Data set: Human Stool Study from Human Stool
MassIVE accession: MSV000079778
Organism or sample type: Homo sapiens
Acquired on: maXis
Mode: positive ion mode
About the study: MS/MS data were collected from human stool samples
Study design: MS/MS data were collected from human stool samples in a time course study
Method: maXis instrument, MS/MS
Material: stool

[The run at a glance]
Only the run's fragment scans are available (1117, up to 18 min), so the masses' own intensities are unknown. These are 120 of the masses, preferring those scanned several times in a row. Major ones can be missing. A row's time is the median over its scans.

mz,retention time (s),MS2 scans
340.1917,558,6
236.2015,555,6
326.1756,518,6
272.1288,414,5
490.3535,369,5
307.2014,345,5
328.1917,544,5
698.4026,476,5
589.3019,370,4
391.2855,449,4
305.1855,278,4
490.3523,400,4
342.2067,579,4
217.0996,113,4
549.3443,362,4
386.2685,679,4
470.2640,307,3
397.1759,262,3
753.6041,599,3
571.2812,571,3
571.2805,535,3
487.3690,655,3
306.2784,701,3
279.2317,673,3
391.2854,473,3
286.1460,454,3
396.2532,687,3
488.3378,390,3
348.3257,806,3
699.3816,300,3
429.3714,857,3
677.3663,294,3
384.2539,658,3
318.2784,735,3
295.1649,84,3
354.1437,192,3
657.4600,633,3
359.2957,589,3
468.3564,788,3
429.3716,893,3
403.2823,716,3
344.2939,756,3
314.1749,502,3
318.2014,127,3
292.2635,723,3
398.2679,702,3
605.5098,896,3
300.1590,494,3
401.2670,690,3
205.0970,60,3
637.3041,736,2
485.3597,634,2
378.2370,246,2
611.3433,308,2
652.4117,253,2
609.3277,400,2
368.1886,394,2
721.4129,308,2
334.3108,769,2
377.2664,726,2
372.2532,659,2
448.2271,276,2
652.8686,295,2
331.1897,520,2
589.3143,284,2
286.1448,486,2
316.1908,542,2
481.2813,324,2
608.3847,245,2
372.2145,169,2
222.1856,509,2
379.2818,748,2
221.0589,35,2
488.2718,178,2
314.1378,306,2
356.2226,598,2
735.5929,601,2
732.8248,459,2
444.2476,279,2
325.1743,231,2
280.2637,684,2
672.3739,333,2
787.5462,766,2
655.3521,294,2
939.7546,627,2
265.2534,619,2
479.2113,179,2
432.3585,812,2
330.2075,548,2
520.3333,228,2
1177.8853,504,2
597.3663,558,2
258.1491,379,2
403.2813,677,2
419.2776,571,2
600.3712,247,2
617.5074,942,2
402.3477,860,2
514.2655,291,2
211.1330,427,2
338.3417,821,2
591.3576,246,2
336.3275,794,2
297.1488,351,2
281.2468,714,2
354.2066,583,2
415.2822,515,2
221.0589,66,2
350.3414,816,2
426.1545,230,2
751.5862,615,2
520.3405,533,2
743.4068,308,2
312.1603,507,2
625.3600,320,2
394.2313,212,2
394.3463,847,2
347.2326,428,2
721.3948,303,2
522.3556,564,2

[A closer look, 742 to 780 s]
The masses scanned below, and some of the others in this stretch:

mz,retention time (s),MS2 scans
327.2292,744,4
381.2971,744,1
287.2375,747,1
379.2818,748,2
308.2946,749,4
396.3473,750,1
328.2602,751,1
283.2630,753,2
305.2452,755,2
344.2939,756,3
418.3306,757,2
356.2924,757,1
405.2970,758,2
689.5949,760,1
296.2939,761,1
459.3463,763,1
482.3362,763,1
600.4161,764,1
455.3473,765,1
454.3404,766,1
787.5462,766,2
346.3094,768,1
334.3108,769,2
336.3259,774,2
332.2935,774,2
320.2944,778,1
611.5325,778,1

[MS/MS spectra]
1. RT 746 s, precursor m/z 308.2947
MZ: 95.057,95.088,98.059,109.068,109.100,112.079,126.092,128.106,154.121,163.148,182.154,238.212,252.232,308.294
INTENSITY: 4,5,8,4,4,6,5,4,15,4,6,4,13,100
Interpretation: Precursor loses C4H8 to 252.232. Fragments: 252.232 C16H30NO+, 182.154 C11H20NO+, 126.092 C7H12NO+. Tentative composition C20H38NO+.

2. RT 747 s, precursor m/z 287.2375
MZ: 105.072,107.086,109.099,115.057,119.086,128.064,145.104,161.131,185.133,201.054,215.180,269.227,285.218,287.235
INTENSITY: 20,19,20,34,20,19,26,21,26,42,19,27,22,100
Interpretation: Precursor loses H2O to 269.227. Composition C20H31O+; not identified further.

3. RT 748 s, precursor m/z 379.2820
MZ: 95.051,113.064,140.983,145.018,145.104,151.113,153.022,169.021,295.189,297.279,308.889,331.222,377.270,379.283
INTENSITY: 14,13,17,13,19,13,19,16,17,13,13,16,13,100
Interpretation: Tentative composition C23H39O4+. This scan alone may not settle the call. Much of the strong signal is not assigned to this ion.

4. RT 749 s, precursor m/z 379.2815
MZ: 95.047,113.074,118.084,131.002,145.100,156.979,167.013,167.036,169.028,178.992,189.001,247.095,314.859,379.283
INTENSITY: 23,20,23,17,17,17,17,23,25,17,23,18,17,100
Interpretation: Tentative composition C23H39O4+. This scan alone may not settle the call. Much of the strong signal is not assigned to this ion.

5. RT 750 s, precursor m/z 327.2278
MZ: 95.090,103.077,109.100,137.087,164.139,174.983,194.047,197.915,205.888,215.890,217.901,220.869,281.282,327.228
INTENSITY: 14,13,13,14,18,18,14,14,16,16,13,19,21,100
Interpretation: Tentative composition C20H32NaO2+. This scan alone may not settle the call. Much of the strong signal is not assigned to this ion.

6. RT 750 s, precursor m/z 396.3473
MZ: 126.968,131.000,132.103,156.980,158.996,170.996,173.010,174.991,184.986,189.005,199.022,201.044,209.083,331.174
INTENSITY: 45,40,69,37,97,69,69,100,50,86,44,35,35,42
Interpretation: Tentative composition C24H46NO3+. Much of the strong signal is not assigned to this ion.

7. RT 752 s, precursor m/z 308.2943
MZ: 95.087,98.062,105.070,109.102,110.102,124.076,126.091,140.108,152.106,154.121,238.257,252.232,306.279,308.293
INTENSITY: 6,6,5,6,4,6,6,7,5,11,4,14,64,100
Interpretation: Precursor loses C4H8 to 252.232. Fragments: 252.232 C16H30NO+, 140.108 C8H14NO+, 126.091 C7H12NO+, 124.076 C7H10NO+, 109.102 C8H13+, 95.087 C7H11+. Tentative composition C20H38NO+.

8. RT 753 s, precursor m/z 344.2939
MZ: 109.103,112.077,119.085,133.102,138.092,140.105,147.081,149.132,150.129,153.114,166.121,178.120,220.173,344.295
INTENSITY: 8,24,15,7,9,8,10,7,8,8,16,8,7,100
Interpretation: By mass alone: 150.129 C10H16N+, 138.092 C8H12NO+, 133.102 C10H13+, 112.077 C6H10NO+. No confident formula. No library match.

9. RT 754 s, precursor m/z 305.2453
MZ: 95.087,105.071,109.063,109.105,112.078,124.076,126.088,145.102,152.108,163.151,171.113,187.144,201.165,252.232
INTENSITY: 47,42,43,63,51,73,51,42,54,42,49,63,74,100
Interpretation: Tentative composition C20H33O2+. This scan alone may not settle the call. Much of the strong signal is not assigned to this ion.

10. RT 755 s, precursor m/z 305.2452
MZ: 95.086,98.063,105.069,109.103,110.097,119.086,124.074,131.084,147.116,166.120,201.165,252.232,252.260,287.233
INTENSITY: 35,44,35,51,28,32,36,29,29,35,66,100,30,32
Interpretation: Tentative composition C20H33O2+. This scan alone may not settle the call. Much of the strong signal is not assigned to this ion.

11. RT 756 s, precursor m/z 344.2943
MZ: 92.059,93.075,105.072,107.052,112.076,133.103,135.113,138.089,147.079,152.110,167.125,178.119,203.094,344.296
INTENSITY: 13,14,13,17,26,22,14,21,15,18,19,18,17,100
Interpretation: Tentative composition C23H38NO+. Much of the strong signal is not assigned to this ion.

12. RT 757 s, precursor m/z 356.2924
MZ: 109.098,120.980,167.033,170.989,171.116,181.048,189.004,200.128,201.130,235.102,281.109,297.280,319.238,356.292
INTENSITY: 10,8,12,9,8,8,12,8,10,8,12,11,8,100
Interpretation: Tentative composition C22H39NNaO+. Another ion of the same compound would help confirm this.

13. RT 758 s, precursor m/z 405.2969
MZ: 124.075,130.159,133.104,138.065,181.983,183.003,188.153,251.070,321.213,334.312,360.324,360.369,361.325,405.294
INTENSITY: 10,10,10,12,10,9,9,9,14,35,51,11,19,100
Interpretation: By mass alone: 130.159 C8H20N+. No confident formula. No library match.

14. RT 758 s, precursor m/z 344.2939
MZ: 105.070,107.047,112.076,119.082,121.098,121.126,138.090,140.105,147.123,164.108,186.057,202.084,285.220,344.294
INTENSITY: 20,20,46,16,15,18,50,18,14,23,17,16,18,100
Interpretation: Precursor loses C3H9N to 285.220. By mass alone: 164.108 C10H14NO+, 105.070 C8H9+. No confident formula. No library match.

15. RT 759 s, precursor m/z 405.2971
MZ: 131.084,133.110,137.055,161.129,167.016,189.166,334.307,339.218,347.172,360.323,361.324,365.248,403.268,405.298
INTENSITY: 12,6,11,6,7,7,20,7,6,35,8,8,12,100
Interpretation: No confident formula. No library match.

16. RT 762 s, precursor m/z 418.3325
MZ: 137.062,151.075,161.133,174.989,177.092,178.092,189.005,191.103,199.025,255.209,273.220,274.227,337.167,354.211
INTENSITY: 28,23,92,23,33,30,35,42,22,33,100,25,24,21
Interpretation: Fragments: 273.220 C19H29O+, 177.092 C11H13O2+, 161.133 C12H17+, 151.075 C9H11O2+. Composition C26H44NO3+; not identified further. Much of the strong signal is not assigned to this ion.

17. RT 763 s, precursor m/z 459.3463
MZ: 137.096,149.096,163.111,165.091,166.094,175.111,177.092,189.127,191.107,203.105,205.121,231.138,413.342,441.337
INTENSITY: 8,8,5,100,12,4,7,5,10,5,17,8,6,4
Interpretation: Likely formula C29H46O4 ([M+H]+, ion C29H47O4+). (p = 0.88). Likely class: Prenol lipids.
Chance of each structure for C29H46O4 [M+H]+:
  13% CC(=CCCC(C)CCCC(C)CCCC1(C)CCc2c(C)c(O)c(C)c(C)c2O1)C(=O)O (in silico)
  10% Cc1c(C)c2c(c(C=O)c1O)CCC(C)(C(=O)CCC(C)CCCC(C)CCCC(C)C)O2
  77% other

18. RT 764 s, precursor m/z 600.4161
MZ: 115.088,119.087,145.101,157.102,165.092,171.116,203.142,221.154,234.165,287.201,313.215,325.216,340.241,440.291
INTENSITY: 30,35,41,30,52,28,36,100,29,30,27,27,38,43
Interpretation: By mass alone: 157.102 C12H13+, 119.087 C9H11+. No confident formula. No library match.

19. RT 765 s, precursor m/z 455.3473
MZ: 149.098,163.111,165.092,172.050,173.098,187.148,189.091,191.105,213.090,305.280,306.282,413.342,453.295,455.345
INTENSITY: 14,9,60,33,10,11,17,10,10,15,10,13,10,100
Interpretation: No confident formula. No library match.

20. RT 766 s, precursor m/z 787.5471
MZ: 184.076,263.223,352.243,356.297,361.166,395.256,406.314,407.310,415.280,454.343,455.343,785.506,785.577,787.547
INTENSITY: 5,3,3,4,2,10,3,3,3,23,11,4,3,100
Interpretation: Likely formula C48H76O7 ([M+Na]+, ion C48H76NaO7+). Another ion of the same compound would help confirm this. (p = 0.72)

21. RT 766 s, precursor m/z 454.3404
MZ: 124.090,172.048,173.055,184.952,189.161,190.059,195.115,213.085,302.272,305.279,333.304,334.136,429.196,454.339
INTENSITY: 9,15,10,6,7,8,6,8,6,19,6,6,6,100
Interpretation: By mass alone: 173.055 C6H9N2O4+. No confident formula. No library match.

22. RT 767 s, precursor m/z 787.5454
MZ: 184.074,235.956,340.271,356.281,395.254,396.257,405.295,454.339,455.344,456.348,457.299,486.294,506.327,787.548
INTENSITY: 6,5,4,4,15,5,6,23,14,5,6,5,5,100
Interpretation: Tentative composition C48H76NaO7+. Another ion of the same compound would help confirm this.

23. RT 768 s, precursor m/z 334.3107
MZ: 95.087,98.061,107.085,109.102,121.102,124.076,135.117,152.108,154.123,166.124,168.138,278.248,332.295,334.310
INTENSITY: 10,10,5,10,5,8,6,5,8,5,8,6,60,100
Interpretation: Fragment formulas: 109.102 C8H13+, 98.061 C5H8NO+. Composition C22H40NO+; not identified further. (p = 1.00)

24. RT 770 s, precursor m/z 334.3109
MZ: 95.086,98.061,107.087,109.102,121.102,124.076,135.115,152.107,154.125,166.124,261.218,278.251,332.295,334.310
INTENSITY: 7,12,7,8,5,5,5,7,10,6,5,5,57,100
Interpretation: Assigned ions: 109.102 C8H13+, 98.061 C5H8NO+. Composition C22H40NO+; not identified further.

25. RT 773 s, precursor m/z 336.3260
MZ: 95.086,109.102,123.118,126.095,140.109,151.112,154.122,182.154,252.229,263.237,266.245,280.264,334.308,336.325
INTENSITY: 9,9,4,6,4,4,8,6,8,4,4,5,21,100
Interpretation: Precursor loses C4H8 to 280.264. Tentative composition C22H42NO+.

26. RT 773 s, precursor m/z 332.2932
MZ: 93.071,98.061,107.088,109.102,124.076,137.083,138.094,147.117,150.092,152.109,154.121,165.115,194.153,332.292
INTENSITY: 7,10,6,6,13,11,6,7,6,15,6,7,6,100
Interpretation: By mass alone: 147.117 C11H15+, 109.102 C8H13+, 98.061 C5H8NO+, 93.071 C7H9+. Tentative formulas, best first: C22H38NO+ 0.26. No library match.

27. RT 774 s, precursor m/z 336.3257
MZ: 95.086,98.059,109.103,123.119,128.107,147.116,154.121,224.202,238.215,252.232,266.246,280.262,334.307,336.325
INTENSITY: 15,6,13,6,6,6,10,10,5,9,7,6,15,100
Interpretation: Tentative composition C22H42NO+. This scan alone may not settle the call.

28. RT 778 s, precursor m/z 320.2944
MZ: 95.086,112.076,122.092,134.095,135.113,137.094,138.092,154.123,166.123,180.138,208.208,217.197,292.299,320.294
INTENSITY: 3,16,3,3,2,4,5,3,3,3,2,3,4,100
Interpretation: Precursor loses CO to 292.299. Fragments: 138.092 C8H12NO+, 112.076 C6H10NO+. Tentative composition C21H38NO+. (p = 0.70).
Chance of each structure for C21H37NO [M+H]+:
  22% Funtumidine, CC(O)C1CCC2C3CCC4CC(N)CCC4(C)C3CCC12C
  9% CN(C)C1CCC2C3CCC4CC(O)CCC4(C)C3CCC21C
  5% CC(N)C1CCC2C3CCC4CC(C)(O)CCC4C3CCC12C
  4% CC(N)C1CCC2C3CCC4CC(O)CCC4(C)C3CCC12C
  60% other

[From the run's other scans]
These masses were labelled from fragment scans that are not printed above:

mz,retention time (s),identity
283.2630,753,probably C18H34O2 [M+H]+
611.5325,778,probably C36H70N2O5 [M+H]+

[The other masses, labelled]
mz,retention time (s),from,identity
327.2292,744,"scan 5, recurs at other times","tentatively C20H32NaO2+ (the spectrum may be mixed) (perhaps background, or a peak's tail)"
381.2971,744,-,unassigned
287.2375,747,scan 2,probably C20H31O+
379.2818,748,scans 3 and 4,tentatively C23H39O4+ (the spectrum may be mixed)
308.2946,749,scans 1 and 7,tentatively C20H38NO+
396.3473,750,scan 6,tentatively C24H46NO3+ (the spectrum may be mixed)
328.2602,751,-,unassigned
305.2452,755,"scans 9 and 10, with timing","tentatively C20H33O2+ (the spectrum may be mixed), though it may just be [M+Na]+ of the molecule that gives 283.2630 (C18H34O2)"
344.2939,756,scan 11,tentatively C23H38NO+ (the spectrum may be mixed)
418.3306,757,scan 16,probably C26H44NO3+ (the spectrum may be mixed)
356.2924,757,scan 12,tentatively C22H39NNaO+
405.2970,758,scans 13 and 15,unassigned
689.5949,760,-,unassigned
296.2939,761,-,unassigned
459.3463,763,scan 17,probably C29H46O4 [M+H]+
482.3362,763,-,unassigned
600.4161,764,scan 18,unassigned
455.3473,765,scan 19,unassigned
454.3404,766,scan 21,unassigned
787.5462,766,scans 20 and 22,probably C48H76O7 [M+Na]+
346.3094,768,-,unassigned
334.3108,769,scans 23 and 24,C22H40NO+
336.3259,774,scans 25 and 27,tentatively C22H42NO+
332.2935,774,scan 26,unassigned
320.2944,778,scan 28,tentatively C21H38NO+